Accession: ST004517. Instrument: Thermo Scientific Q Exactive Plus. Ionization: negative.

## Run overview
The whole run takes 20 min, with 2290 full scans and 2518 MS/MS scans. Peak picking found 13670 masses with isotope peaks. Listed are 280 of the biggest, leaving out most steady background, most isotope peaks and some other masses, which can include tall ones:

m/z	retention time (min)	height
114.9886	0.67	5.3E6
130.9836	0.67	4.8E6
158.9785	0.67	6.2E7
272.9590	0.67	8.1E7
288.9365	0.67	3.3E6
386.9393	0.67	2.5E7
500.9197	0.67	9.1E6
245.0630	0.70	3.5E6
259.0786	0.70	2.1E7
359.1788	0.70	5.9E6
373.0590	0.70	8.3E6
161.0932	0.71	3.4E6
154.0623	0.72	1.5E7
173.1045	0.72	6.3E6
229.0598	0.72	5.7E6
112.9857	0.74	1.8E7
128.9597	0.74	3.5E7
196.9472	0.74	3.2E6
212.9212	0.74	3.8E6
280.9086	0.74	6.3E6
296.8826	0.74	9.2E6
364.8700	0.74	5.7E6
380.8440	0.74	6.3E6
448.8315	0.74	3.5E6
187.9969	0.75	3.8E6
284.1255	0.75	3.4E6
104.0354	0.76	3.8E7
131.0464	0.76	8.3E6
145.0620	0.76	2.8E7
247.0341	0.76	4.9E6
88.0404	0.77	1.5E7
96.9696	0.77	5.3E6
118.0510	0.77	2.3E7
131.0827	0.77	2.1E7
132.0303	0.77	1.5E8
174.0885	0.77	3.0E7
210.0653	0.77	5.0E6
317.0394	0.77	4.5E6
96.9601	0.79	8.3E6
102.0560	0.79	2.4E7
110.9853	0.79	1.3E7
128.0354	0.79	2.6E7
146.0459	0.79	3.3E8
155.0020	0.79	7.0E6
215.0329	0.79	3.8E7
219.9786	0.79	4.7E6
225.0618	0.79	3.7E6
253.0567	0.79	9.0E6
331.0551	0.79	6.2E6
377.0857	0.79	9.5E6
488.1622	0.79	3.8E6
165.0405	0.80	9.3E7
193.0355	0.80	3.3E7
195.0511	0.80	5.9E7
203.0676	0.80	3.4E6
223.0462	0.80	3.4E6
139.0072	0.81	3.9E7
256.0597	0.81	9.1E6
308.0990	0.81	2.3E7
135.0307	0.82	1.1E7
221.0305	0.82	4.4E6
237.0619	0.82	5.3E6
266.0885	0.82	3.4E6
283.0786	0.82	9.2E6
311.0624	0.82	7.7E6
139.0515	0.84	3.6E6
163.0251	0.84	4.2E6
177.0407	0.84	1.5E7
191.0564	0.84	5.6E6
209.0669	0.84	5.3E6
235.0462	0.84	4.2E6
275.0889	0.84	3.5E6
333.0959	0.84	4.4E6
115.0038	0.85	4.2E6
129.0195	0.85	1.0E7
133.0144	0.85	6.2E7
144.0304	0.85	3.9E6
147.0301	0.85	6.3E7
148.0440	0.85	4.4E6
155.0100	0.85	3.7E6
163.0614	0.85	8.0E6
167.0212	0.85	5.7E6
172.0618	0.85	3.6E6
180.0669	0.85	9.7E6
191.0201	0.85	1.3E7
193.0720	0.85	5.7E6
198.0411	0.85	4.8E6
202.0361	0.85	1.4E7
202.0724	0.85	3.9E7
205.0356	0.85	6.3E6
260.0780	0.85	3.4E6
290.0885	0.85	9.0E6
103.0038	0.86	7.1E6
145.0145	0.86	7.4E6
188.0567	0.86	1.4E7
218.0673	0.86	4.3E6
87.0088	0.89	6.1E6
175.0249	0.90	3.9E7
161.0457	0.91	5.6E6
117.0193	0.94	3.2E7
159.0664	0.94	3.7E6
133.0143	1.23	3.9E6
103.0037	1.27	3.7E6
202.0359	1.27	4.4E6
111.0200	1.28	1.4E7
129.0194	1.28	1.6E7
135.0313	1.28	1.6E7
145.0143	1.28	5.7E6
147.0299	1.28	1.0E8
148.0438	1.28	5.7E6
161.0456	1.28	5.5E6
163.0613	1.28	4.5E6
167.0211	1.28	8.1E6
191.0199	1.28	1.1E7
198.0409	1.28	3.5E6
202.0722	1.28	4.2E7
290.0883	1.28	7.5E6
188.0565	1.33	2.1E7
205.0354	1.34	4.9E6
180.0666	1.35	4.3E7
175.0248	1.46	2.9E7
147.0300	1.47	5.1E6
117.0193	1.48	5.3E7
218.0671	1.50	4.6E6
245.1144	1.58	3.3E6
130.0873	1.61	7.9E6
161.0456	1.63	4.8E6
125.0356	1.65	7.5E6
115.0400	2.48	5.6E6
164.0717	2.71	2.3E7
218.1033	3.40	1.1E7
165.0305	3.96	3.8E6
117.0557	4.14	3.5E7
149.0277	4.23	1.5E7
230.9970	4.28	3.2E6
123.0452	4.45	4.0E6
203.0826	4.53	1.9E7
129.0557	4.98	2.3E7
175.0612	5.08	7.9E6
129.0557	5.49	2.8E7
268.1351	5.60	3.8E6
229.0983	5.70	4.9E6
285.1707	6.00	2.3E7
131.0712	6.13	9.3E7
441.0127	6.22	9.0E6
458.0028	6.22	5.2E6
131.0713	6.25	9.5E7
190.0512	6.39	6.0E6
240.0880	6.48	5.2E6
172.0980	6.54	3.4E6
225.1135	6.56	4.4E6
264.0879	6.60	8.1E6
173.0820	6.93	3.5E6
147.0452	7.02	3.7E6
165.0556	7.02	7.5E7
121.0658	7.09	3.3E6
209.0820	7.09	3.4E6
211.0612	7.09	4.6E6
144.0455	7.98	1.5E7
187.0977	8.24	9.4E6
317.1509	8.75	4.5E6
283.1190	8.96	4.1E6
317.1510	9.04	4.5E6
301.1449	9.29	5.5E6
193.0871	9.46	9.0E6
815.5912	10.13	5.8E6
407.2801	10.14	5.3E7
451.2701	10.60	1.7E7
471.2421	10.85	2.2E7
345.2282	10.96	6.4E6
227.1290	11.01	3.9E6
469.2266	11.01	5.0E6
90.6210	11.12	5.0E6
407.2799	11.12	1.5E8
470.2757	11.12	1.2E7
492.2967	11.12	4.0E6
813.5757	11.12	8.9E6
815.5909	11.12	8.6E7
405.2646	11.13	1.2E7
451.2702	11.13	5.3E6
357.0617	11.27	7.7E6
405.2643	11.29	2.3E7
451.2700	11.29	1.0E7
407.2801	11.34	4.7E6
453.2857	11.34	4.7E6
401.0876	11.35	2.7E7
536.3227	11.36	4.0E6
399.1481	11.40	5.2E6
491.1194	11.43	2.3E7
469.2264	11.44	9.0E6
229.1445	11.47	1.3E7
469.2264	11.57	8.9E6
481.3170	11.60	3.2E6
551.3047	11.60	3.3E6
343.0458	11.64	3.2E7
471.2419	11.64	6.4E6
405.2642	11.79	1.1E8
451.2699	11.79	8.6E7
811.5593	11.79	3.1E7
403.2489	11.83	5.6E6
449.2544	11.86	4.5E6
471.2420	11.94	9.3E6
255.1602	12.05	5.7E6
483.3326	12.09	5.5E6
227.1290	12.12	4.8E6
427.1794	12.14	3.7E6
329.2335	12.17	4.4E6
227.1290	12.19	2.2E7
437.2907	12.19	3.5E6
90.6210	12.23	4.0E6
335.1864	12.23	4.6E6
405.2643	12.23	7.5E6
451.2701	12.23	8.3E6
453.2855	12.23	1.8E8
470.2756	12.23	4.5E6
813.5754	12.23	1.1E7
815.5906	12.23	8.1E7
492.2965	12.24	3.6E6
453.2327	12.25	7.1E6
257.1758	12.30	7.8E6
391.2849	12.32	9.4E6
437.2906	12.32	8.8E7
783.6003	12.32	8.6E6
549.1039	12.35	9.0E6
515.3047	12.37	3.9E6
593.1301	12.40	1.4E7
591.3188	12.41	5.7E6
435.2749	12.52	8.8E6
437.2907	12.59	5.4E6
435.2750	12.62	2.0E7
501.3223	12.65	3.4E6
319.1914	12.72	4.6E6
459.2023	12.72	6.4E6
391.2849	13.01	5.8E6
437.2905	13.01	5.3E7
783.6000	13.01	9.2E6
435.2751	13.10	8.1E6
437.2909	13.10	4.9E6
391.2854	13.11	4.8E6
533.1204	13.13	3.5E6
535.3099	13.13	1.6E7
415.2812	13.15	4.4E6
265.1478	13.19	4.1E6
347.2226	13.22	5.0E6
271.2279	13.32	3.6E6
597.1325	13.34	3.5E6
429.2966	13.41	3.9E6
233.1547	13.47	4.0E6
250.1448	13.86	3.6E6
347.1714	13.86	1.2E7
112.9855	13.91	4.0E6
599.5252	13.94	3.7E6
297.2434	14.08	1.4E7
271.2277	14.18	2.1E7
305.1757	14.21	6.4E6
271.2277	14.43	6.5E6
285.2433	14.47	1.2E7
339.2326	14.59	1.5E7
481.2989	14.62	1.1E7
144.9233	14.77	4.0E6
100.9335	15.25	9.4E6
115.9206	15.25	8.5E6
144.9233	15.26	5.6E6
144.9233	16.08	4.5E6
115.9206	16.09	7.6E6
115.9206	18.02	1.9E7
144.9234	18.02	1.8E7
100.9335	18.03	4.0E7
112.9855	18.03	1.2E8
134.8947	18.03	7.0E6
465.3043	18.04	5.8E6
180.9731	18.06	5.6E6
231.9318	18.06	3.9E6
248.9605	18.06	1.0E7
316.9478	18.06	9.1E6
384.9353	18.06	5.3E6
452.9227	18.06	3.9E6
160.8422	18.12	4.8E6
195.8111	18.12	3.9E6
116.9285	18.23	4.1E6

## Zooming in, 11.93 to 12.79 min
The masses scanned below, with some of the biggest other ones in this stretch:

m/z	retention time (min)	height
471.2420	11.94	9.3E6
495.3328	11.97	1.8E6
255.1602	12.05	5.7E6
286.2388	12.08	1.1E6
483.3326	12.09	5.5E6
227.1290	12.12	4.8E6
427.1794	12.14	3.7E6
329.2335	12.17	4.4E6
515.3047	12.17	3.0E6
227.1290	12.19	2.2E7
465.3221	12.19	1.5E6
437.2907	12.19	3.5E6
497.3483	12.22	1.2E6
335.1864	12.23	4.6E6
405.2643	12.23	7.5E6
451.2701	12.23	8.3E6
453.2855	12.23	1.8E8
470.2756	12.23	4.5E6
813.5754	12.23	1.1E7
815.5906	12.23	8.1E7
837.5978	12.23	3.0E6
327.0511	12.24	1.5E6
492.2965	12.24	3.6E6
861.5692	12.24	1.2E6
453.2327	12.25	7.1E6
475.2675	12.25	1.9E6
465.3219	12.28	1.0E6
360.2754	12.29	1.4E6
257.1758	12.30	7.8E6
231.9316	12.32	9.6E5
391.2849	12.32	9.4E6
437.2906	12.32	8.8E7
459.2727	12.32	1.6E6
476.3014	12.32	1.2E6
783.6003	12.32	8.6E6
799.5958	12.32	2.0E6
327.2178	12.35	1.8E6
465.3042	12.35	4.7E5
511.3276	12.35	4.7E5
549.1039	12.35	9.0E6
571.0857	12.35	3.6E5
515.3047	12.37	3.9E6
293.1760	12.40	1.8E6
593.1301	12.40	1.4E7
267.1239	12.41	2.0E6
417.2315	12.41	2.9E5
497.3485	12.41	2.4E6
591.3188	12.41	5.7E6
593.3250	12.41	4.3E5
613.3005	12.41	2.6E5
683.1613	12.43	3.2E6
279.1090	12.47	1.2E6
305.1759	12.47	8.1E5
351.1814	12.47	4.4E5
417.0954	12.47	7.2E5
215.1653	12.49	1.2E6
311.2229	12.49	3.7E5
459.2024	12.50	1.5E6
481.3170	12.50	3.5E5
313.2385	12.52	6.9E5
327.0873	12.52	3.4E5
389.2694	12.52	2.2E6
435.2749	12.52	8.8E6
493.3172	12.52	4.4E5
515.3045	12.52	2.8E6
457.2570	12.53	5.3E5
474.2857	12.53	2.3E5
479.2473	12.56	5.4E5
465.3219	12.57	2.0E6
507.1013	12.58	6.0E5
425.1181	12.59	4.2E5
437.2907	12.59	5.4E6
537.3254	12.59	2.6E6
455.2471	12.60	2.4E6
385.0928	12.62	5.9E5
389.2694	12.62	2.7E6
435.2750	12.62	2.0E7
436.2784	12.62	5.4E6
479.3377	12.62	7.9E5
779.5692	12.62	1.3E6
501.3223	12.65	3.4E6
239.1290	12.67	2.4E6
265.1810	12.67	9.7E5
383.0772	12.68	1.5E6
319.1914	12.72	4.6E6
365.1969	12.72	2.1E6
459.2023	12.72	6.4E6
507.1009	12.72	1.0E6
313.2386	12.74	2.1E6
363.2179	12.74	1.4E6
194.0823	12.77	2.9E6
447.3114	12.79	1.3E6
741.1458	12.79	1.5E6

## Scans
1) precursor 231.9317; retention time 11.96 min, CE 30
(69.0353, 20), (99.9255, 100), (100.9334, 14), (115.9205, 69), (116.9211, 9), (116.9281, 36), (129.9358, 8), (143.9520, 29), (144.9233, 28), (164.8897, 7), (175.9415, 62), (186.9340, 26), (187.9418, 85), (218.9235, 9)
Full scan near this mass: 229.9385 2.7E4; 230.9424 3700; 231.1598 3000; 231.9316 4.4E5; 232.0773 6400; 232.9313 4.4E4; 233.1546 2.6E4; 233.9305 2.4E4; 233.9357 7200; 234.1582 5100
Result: Reads as inorganic or metal-containing ion. (p = 0.80)

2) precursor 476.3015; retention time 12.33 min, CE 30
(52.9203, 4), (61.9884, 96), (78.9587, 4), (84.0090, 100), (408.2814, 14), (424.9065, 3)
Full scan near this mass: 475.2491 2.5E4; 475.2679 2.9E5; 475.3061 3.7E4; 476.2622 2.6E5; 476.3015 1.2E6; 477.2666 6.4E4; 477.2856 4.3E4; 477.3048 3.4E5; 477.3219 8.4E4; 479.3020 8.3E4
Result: The ion is C27H42NO6-. Another ion of the same compound would help confirm this. (p = 0.90).
Peak assignments:
  84.0090 = C3H2NO2-

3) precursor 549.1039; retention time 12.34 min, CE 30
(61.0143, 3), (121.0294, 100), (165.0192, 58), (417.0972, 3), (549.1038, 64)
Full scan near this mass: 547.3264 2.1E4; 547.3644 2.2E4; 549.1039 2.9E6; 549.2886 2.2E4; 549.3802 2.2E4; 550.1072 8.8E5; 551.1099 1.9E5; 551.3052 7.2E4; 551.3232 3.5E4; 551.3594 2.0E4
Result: [M-H]- of C28H22O12; a weak lead is O=C(O)c1ccc(C(=O)OCCOC(=O)c2ccc(C(=O)OCCOC(=O)c3ccc(C(=O)O)cc3)cc2)cc1 or something close to it. (p = 0.50).
Peak assignments:
  121.0294 = C7H5O2-
  165.0192 = C8H5O4-
  549.1038 = precursor
Candidates for C28H22O12 [M-H]-, with the chance of each:
  O=C(O)c1ccc(C(=O)OCCOC(=O)c2ccc(C(=O)OCCOC(=O)c3ccc(C(=O)O)cc3)cc2)cc1: 38%
  not listed: 62%

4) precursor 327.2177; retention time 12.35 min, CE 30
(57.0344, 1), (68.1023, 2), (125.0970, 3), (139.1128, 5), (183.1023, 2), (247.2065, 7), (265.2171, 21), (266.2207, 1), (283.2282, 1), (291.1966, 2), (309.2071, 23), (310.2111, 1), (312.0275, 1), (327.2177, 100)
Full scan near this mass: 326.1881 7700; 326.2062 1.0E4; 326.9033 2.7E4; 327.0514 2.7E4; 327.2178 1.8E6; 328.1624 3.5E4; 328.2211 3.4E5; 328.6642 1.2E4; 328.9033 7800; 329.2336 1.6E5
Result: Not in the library, but it fragments like 4-Oxododecanedioic acid (O=C(O)CCCCCCCC(=O)CCC(=O)O) offset by +84.0939 = +C6H12. So [M-H]- of C18H32O5. The scaffold is a hypothesis.
Peak assignments:
  57.0344 = C3H5O-
  125.0970 = C8H13O-
  139.1128 = C9H15O- (C9H16O4 lost)
  183.1023 = C10H15O3- (C8H16O2 lost)
  247.2065 = C17H27O- (CH4O4 lost)
  265.2171 = C17H29O2- (CH2O3 lost)
  283.2282 = C17H31O3- (CO2 lost)
  291.1966 = C18H27O3- (2 H2O lost)
  309.2071 = C18H29O4- (H2O lost)
  327.2177 = precursor

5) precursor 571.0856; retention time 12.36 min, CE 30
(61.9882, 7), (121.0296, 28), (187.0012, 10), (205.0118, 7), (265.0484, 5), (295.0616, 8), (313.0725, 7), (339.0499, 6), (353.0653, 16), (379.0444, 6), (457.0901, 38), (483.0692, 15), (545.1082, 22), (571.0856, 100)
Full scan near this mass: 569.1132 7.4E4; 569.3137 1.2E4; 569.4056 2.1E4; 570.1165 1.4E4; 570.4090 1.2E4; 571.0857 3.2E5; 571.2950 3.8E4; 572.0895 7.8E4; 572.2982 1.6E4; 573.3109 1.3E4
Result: Elutes with scan 3, and the two masses fit one molecule, C28H22O12, as [M-H]- there and [M+Na-2H]- here. That would make the ion C28H20NaO12-.
Peak assignments:
  121.0296 = C7H5O2-
  205.0118 = C8H6NaO5-
  265.0484 = C14H10NaO4-
  295.0616 = C17H11O5-
  313.0725 = C17H13O6-
  339.0499 = C18H11O7-
  379.0444 = C18H12NaO8- (C10H8O4 lost)
  457.0901 = C24H18NaO8- (C4H2O4 lost)
  483.0692 = C25H16NaO9- (C3H4O3 lost)
  571.0856 = precursor

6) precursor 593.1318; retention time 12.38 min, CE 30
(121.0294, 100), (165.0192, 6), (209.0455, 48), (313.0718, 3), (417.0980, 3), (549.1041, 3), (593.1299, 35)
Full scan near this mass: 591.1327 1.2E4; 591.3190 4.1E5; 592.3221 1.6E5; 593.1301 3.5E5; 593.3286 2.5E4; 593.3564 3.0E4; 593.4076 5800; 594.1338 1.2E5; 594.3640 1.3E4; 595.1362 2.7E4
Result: Likely formula C30H26O13 ([M-H]-, ion C30H25O13-). (p = 0.93).
Peak assignments:
  121.0294 = C7H5O2-
  165.0192 = C8H5O4-
  209.0455 = C10H9O5-
  593.1299 = precursor
Candidates for C30H26O13 [M-H]-, with the chance of each:
  O=C(O)c1ccc(C(=O)OCCOC(=O)c2ccc(C(=O)OCCOC(=O)c3ccc(C(=O)OCCO)cc3)cc2)cc1: 29%
  not listed: 71%

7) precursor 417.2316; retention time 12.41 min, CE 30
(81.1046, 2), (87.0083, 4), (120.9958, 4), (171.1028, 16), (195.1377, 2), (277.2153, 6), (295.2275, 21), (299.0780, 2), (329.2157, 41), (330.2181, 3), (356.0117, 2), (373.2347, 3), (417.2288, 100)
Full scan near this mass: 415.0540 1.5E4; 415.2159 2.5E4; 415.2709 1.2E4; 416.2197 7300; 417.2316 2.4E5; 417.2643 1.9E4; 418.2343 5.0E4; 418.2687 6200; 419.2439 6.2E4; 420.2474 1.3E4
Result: Tentative formulas, best first: C23H34N2O3P- 0.65. The first would be C23H35N2O3P as [M-H]-.

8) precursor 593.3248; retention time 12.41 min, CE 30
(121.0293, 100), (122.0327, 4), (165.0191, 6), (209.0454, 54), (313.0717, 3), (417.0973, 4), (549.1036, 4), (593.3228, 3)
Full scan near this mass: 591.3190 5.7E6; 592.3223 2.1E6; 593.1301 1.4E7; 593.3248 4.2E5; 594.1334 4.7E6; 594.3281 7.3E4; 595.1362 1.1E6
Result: Tentative formulas, best first: C34H45N2O7- 0.13. The spectrum may be mixed.

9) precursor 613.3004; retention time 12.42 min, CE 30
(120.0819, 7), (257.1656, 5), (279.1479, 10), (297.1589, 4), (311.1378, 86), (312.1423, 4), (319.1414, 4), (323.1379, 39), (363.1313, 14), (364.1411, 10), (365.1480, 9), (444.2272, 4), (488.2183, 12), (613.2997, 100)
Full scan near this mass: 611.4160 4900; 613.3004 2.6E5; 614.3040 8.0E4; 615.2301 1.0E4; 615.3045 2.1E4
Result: Likely formula C33H44N4O6 ([M+Na-2H]-, ion C33H42N4NaO6-). (p = 0.92). Likely class: Tetrapyrroles and derivatives. Another ion of the same compound would help confirm this.
Peak assignments:
  120.0819 = C8H10N-
  257.1656 = C16H21N2O-
  279.1479 = C16H20N2NaO-
  297.1589 = C16H22N2NaO2-
  311.1378 = C16H20N2NaO3-
  319.1414 = C15H19N4O4-
  323.1379 = C17H20N2NaO3-
  364.1411 = C19H21N2NaO4-•
  365.1480 = C19H22N2NaO4-
  444.2272 = C25H31N3NaO3- (C8H11NO3 lost)
  488.2183 = C28H30N3O5- (C5H12NNaO lost)
  613.2997 = precursor

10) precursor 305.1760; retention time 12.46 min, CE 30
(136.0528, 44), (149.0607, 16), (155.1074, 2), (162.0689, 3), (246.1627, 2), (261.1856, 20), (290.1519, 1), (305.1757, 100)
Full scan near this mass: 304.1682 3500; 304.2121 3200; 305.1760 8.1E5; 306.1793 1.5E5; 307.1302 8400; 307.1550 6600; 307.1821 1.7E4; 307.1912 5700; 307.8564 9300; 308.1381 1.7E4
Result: The ion is C18H25O4-. (p = 1.00).
Peak assignments:
  136.0528 = C8H8O2-•
  149.0607 = C9H9O2- (C9H16O2 lost)
  261.1856 = C17H25O2- (CO2 lost)
  305.1757 = precursor

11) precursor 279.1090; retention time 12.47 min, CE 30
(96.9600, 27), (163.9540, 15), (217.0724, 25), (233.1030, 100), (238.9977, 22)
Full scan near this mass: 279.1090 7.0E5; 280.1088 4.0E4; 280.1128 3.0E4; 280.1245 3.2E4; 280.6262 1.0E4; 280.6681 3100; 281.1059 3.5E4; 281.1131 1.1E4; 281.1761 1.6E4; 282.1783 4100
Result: The ion is C11H19O8-. (p = 0.95).
Peak assignments:
  217.0724 = C9H13O6- (C2H6O2 lost)
  233.1030 = C10H17O6- (CH2O2 lost)

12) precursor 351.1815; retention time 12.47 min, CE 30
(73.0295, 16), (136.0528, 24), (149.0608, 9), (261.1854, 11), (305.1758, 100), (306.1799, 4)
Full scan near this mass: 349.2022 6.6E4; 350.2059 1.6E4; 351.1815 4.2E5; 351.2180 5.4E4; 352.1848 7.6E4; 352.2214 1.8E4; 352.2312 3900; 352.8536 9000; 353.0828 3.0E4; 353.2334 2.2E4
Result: The ion is C19H27O6-. (p = 0.99).
Peak assignments:
  73.0295 = C3H5O2-
  136.0528 = C8H8O2-•
  149.0608 = C9H9O2-
  261.1854 = C17H25O2- (C2H2O4 lost)
  305.1758 = C18H25O4- (CH2O2 lost)

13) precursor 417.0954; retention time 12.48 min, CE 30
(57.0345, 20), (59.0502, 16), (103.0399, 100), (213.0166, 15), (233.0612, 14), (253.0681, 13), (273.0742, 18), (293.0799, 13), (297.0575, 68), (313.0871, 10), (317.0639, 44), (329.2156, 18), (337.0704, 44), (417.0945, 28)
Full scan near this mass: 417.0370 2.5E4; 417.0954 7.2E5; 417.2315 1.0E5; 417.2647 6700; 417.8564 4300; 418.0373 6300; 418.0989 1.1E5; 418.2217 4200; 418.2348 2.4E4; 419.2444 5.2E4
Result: Unknown.

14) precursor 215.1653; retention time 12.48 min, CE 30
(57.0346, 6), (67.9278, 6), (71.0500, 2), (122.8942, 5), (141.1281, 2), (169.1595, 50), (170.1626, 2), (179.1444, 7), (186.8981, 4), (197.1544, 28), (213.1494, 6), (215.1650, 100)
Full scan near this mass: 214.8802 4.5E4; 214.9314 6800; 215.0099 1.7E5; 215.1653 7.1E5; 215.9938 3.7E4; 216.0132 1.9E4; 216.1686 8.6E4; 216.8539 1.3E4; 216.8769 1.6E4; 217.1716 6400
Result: The ion is C12H23O3-. (p = 1.00).
Peak assignments:
  57.0346 = C3H5O- (C9H18O2 lost)
  71.0500 = C4H7O- (C8H16O2 lost)
  141.1281 = C9H17O- (C3H6O2 lost)
  169.1595 = C11H21O- (CH2O2 lost)
  179.1444 = C12H19O- (2 H2O lost)
  197.1544 = C12H21O2- (H2O lost)
  215.1650 = precursor

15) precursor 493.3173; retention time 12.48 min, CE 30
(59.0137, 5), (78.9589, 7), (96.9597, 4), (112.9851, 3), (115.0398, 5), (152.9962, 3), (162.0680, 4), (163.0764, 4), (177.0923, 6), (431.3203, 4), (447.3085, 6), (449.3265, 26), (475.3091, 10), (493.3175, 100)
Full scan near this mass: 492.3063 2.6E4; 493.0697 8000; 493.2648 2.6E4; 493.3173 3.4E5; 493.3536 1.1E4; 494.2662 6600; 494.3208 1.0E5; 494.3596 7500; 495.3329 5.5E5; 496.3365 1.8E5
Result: Best ion formula, uncertain: C28H45O7-. (p = 0.81).
Peak assignments:
  59.0137 = C2H3O2-
  115.0398 = C5H7O3-
  162.0680 = C10H10O2-•
  163.0764 = C10H11O2-
  177.0923 = C11H13O2-
  449.3265 = C27H45O5- (CO2 lost)
  493.3175 = precursor

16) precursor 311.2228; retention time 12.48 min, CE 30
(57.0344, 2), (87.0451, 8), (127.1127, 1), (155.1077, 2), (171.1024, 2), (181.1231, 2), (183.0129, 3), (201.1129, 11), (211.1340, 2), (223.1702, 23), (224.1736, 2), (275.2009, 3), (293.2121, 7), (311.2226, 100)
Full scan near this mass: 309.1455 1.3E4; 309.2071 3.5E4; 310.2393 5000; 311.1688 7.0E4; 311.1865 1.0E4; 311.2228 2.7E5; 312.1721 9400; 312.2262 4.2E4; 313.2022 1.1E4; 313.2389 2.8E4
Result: The ion is C18H31O4-. (p = 1.00).
Peak assignments:
  57.0344 = C3H5O-
  87.0451 = C4H7O2-
  127.1127 = C8H15O- (C10H16O3 lost)
  155.1077 = C9H15O2- (C9H16O2 lost)
  171.1024 = C9H15O3- (C9H16O lost)
  181.1231 = C11H17O2- (C7H14O2 lost)
  201.1129 = C10H17O4- (C8H14 lost)
  211.1340 = C12H19O3- (C6H12O lost)
  223.1702 = C14H23O2- (C4H8O2 lost)
  275.2009 = C18H27O2- (2 H2O lost)
  293.2121 = C18H29O3- (H2O lost)
  311.2226 = precursor

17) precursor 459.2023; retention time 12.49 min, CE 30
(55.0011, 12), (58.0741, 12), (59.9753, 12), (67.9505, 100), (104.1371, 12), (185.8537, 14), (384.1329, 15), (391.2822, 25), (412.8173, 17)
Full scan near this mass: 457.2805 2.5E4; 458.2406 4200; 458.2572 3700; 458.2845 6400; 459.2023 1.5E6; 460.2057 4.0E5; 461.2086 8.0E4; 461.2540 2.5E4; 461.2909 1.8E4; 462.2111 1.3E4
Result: Best ion formula, uncertain: C25H31O8-. Much of the strong signal is not assigned to this ion.

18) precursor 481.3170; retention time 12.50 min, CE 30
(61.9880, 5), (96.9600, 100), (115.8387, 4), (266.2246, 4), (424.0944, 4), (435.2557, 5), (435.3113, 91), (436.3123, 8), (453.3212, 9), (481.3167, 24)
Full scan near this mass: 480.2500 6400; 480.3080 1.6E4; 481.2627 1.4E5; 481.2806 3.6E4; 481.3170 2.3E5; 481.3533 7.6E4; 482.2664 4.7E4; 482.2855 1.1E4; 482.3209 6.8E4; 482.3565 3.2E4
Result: The ion is C27H45O7-. The spectrum may be mixed.

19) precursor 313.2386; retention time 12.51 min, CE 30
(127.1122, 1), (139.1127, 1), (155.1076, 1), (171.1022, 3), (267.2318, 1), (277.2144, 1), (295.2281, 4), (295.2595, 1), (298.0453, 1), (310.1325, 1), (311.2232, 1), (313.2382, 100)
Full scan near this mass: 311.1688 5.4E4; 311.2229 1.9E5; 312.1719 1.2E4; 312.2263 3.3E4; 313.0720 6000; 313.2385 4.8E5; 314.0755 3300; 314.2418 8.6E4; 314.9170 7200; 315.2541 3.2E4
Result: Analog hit: 9,10-Dihydroxystearic acid | CCCCCCCCC(O)C(O)CCCCCCCC(=O)O | [M-H]- | delta -2.0157 | -H2. So [M-H]- of C18H34O4. The link is tentative.
Peak assignments:
  127.1122 = C8H15O- (C10H18O3 lost)
  139.1127 = C9H15O- (C9H18O3 lost)
  155.1076 = C9H15O2- (C9H18O2 lost)
  171.1022 = C9H15O3- (C9H18O lost)
  295.2281 = C18H31O3- (H2O lost)
  313.2382 = precursor

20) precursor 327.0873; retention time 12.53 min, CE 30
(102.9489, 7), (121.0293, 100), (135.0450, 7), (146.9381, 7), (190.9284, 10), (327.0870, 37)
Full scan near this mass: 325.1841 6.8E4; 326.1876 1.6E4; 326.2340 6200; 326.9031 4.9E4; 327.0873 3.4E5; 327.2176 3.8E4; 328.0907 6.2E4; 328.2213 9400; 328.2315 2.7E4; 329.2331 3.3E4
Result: The ion is C18H15O6-. (p = 0.98).
Peak assignments:
  121.0293 = C7H5O2-
  135.0450 = C8H7O2- (C10H8O4 lost)
  327.0870 = precursor
Candidates for C18H16O6 [M-H]-, with the chance of each:
  4-[[3-(4-formylphenoxy)-1,4-dioxan-2-yl]oxy]benzaldehyde, O=Cc1ccc(OC2OCCOC2Oc2ccc(C=O)cc2)cc1: 7%
  COC(=O)c1ccc(COC(=O)c2ccc(C(=O)OC)cc2)cc1: 5%
  (5-benzoyloxy-1,4-dioxan-2-yl) benzoate, O=C(OC1COC(OC(=O)c2ccccc2)CO1)c1ccccc1: 4%
  [(3R,4R,5R)-4-benzoyloxy-5-hydroxyoxolan-3-yl] benzoate, O=C(OC1COC(O)C1OC(=O)c1ccccc1)c1ccccc1: 4%
  not listed: 80%

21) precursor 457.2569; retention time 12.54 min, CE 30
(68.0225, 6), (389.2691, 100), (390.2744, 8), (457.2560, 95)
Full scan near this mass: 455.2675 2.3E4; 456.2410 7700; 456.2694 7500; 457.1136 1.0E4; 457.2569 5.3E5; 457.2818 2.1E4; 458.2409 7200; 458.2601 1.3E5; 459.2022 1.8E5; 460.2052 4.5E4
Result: Best ion formula, uncertain: C25H38NaO6-. Another ion of the same compound would help confirm this. (p = 0.90).
Peak assignments:
  389.2691 = C24H37O4- (CHNaO2 lost)
  457.2560 = precursor

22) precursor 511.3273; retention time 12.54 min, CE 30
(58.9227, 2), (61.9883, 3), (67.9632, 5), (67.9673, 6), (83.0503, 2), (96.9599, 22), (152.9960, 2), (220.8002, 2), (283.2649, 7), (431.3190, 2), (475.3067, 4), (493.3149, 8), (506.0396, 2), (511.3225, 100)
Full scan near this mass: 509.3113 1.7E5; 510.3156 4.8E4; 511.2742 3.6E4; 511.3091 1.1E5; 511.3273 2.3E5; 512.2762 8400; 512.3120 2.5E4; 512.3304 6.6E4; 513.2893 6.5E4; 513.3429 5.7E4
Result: Neutral losses: 2 H2O to 475.3067.

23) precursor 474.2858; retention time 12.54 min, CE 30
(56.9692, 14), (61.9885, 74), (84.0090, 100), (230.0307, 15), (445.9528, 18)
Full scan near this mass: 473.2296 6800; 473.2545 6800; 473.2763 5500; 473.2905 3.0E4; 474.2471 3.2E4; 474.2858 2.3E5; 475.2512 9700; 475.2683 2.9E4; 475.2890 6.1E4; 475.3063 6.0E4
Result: Best ion formula, uncertain: C27H40NO6-. (p = 0.83).
Peak assignments:
  84.0090 = C3H2NO2-

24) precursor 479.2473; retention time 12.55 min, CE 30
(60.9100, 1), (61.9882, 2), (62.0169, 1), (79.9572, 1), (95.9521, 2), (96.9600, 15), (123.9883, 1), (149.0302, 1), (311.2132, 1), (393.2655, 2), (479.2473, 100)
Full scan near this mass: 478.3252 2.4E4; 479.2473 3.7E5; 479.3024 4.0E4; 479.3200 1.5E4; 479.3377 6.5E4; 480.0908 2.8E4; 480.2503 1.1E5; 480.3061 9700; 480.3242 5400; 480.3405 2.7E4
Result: Best ion formula, uncertain: C26H39O6S-. (p = 0.78).
Peak assignments:
  96.9600 = HO4S-
  393.2655 = C23H37O5- (C3H2OS lost)
  479.2473 = precursor

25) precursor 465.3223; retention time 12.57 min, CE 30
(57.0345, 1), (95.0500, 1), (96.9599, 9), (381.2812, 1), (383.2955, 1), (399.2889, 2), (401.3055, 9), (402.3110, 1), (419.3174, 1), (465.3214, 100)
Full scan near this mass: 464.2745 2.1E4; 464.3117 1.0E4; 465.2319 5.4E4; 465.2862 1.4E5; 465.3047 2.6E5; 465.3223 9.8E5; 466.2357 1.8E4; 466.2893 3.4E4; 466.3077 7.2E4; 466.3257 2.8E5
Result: Best ion formula, uncertain: C27H45O6-. (p = 0.66).
Peak assignments:
  57.0345 = C3H5O-
  95.0500 = C6H7O-
  383.2955 = C26H39O2-
  399.2889 = C26H39O3-
  401.3055 = C26H41O3- (CH2O2 + H2O lost)
  419.3174 = C26H43O4- (CH2O2 lost)
  465.3214 = precursor

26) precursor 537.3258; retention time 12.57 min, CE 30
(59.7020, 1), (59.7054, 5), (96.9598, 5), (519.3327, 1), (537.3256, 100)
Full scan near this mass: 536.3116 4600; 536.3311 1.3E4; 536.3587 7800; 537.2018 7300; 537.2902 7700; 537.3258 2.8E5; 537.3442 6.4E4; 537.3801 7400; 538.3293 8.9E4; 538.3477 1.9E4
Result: The ion is C30H49O6S-. This scan alone may not settle the call.

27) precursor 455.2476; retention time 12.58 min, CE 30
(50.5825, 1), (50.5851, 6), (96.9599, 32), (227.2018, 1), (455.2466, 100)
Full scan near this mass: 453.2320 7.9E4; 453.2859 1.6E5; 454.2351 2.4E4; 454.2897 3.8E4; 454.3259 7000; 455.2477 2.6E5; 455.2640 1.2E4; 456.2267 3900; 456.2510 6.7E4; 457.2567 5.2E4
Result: Likely SLCA - Sulfolithocholic acid, CC(CCC(=O)O)C1CCC2C3CCC4CC(OS(=O)(=O)O)CCC4(C)C3CCC12C or a close isomer (C24H40O6S, [M-H]-). (p = 0.72). Likely class: Steroids and steroid derivatives.
Peak assignments:
  96.9599 = HO4S-
  455.2466 = precursor
Candidates for C24H40O6S [M-H]-, with the chance of each:
  SLCA - Sulfolithocholic acid, CC(CCC(=O)O)C1CCC2C3CCC4CC(OS(=O)(=O)O)CCC4(C)C3CCC12C: 42%
  not listed: 58%

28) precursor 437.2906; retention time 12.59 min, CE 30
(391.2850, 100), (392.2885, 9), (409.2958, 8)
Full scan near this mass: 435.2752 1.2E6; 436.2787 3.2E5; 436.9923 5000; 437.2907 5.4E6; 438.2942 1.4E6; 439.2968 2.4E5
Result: The ion is C25H41O6-. (p = 1.00). Likely class: Steroids and steroid derivatives.
Peak assignments:
  391.2850 = C24H39O4- (CH2O2 lost)
  409.2958 = C24H41O5- (CO lost)

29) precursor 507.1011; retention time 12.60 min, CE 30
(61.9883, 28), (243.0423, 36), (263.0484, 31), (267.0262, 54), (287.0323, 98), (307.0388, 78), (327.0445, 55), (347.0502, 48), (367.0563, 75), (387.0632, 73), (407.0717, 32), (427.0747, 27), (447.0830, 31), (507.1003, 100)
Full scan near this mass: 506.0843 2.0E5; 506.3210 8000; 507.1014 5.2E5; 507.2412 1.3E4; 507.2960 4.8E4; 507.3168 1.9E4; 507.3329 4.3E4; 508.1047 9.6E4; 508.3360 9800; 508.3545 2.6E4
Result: No confident match or formula.

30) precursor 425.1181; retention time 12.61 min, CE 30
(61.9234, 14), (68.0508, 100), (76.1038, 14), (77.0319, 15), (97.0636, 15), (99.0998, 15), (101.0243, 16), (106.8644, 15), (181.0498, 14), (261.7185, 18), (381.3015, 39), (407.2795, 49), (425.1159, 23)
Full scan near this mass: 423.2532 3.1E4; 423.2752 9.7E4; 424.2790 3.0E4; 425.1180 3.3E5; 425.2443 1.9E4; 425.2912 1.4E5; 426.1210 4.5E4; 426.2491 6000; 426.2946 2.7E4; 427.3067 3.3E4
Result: No annotation.

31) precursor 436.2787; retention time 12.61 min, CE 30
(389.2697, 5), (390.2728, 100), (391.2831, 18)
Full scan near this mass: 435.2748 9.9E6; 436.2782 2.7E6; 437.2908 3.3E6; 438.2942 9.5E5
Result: Best ion formula, uncertain: C25H39O6-. What was isolated is the M+1 isotope of that ion.

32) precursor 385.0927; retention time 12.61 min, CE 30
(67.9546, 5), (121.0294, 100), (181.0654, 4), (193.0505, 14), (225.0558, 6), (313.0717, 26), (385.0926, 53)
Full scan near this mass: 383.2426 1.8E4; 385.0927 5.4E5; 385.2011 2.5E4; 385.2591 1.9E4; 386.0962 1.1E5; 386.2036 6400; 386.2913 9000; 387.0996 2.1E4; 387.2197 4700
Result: Likely formula C20H18O8 ([M-H]-, ion C20H17O8-). (p = 0.89).
Peak assignments:
  121.0294 = C7H5O2-
  193.0505 = C10H9O4- (C10H8O4 lost)
  225.0558 = C14H9O3- (C6H8O5 lost)
  313.0717 = C17H13O6- (C3H4O2 lost)
  385.0926 = precursor

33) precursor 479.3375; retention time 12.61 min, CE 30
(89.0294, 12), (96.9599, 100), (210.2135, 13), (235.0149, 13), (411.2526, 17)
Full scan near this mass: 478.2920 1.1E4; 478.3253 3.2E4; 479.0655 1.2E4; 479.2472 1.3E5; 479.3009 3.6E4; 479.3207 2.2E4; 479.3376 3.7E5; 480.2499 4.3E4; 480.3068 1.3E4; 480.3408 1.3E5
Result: Best ion formula, uncertain: C28H47O6-.

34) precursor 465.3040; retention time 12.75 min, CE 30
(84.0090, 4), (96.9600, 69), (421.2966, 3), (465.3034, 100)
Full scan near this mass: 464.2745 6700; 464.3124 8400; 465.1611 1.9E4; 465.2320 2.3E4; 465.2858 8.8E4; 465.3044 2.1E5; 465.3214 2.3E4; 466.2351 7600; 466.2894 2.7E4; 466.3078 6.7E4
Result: Tentatively cholesterol sulfate, CC(C)CCCC(C)C1CCC2C3CC=C4CC(OS(=O)(=O)O)CCC4(C)C3CCC12C (C27H46O4S, [M-H]-). (p = 0.59). Likely class: Steroids and steroid derivatives.
Peak assignments:
  96.9600 = HO4S-
  465.3034 = precursor
Candidates for C27H46O4S [M-H]-, with the chance of each:
  cholesterol sulfate, CC(C)CCCC(C)C1CCC2C3CC=C4CC(OS(=O)(=O)O)CCC4(C)C3CCC12C: 59%
  not listed: 41%

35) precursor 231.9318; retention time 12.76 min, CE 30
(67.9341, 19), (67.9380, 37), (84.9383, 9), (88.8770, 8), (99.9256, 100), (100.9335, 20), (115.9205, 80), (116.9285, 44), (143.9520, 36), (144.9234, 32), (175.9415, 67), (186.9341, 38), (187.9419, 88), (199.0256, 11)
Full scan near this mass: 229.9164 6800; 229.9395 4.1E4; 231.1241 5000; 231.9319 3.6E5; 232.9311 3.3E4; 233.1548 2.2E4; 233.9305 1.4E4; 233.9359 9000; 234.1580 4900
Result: Reads as inorganic or metal-containing ion. (p = 0.80)

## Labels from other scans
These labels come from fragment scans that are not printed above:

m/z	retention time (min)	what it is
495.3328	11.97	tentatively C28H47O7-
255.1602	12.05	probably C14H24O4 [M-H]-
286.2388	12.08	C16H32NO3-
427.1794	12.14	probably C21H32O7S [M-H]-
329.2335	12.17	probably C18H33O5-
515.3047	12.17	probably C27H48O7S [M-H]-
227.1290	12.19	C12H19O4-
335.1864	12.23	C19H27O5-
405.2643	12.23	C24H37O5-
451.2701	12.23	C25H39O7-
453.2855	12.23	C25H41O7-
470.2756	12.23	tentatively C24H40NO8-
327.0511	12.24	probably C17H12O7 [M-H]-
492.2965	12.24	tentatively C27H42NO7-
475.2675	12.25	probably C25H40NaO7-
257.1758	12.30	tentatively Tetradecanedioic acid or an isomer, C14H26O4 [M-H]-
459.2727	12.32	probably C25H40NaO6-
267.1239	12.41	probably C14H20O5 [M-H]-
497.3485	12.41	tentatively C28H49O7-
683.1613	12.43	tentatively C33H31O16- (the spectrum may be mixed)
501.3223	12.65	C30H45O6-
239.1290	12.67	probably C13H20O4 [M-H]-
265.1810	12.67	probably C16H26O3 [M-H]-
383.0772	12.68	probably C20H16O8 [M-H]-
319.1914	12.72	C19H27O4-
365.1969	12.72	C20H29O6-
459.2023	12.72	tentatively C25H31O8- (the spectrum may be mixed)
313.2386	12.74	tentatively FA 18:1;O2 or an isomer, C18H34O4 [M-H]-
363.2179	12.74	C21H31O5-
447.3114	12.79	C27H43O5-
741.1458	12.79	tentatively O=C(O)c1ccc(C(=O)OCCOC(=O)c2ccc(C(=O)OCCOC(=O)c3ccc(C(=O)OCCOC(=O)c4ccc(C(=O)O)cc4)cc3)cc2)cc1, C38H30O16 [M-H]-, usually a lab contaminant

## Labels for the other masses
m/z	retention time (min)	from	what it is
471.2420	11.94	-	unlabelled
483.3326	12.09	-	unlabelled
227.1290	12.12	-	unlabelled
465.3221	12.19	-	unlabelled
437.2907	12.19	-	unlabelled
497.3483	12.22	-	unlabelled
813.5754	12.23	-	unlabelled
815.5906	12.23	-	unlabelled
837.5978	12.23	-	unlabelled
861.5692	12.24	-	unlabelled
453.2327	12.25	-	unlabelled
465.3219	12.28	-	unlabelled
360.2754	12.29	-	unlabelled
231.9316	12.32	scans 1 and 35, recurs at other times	probably an inorganic or metal-containing ion (perhaps background, or a peak's tail)
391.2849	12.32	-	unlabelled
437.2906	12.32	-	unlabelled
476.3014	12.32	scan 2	probably C27H42NO6-
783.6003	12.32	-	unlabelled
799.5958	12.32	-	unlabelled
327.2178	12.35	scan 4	probably C18H32O5 [M-H]-
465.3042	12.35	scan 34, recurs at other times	tentatively cholesterol sulfate, C27H46O4S [M-H]- (perhaps background, or a peak's tail)
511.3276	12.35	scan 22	unlabelled
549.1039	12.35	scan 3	tentatively O=C(O)c1ccc(C(=O)OCCOC(=O)c2ccc(C(=O)OCCOC(=O)c3ccc(C(=O)O)cc3)cc2)cc1 or an isomer, C28H22O12 [M-H]-, usually a lab contaminant
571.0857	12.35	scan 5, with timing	probably [M+Na-2H]- of the molecule that gives 549.1039 (C28H22O12), usually a lab contaminant
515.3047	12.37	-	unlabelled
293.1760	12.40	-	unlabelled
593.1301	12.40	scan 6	probably C30H26O13 [M-H]-
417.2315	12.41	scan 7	unlabelled
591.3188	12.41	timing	probably [M-H]- of the molecule that gives 613.3005 (C33H44N4O6)
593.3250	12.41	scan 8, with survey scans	probably an isotope peak of 591.3188
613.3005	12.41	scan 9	probably C33H44N4O6 [M+Na-2H]-
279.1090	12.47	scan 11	C11H19O8-
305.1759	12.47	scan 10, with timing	C18H25O4-, probably an in-source fragment of the molecule that gives 351.1814 (C19H27O6-)
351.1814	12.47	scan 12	C19H27O6-
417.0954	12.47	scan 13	unlabelled
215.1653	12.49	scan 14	C12H23O3-
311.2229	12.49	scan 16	C18H31O4-
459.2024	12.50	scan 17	tentatively C25H31O8- (the spectrum may be mixed)
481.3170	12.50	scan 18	probably C27H45O7- (the spectrum may be mixed)
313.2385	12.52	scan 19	probably C18H34O4 [M-H]-
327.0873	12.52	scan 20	C18H15O6-
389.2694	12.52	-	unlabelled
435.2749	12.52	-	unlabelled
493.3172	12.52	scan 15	tentatively C28H45O7-
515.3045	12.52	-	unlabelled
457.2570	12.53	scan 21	tentatively C25H38NaO6-
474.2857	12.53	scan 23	tentatively C27H40NO6-
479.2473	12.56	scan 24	tentatively C26H39O6S-
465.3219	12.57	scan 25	tentatively C27H45O6-
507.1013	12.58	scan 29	unlabelled
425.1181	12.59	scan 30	unlabelled
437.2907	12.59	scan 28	C25H41O6-
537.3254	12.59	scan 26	probably C30H49O6S-
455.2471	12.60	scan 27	likely SLCA - Sulfolithocholic acid or an isomer, C24H40O6S [M-H]-
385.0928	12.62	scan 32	probably C20H18O8 [M-H]-
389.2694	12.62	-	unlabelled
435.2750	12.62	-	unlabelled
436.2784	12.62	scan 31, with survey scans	probably an isotope peak of 435.2750
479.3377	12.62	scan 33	tentatively C28H47O6-
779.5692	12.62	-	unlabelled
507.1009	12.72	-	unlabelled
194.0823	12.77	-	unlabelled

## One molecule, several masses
- At 12.35 min, 2 masses probably come from one molecule, tentatively O=C(O)c1ccc(C(=O)OCCOC(=O)c2ccc(C(=O)OCCOC(=O)c3ccc(C(=O)O)cc3)cc2)cc1 or an isomer (C28H22O12), usually a lab contaminant: 549.1039 [M-H]- and 571.0857 [M+Na-2H]-.
- At 12.41 min, 2 masses probably come from one molecule, C33H44N4O6: 613.3005 [M+Na-2H]- and 591.3188 [M-H]-.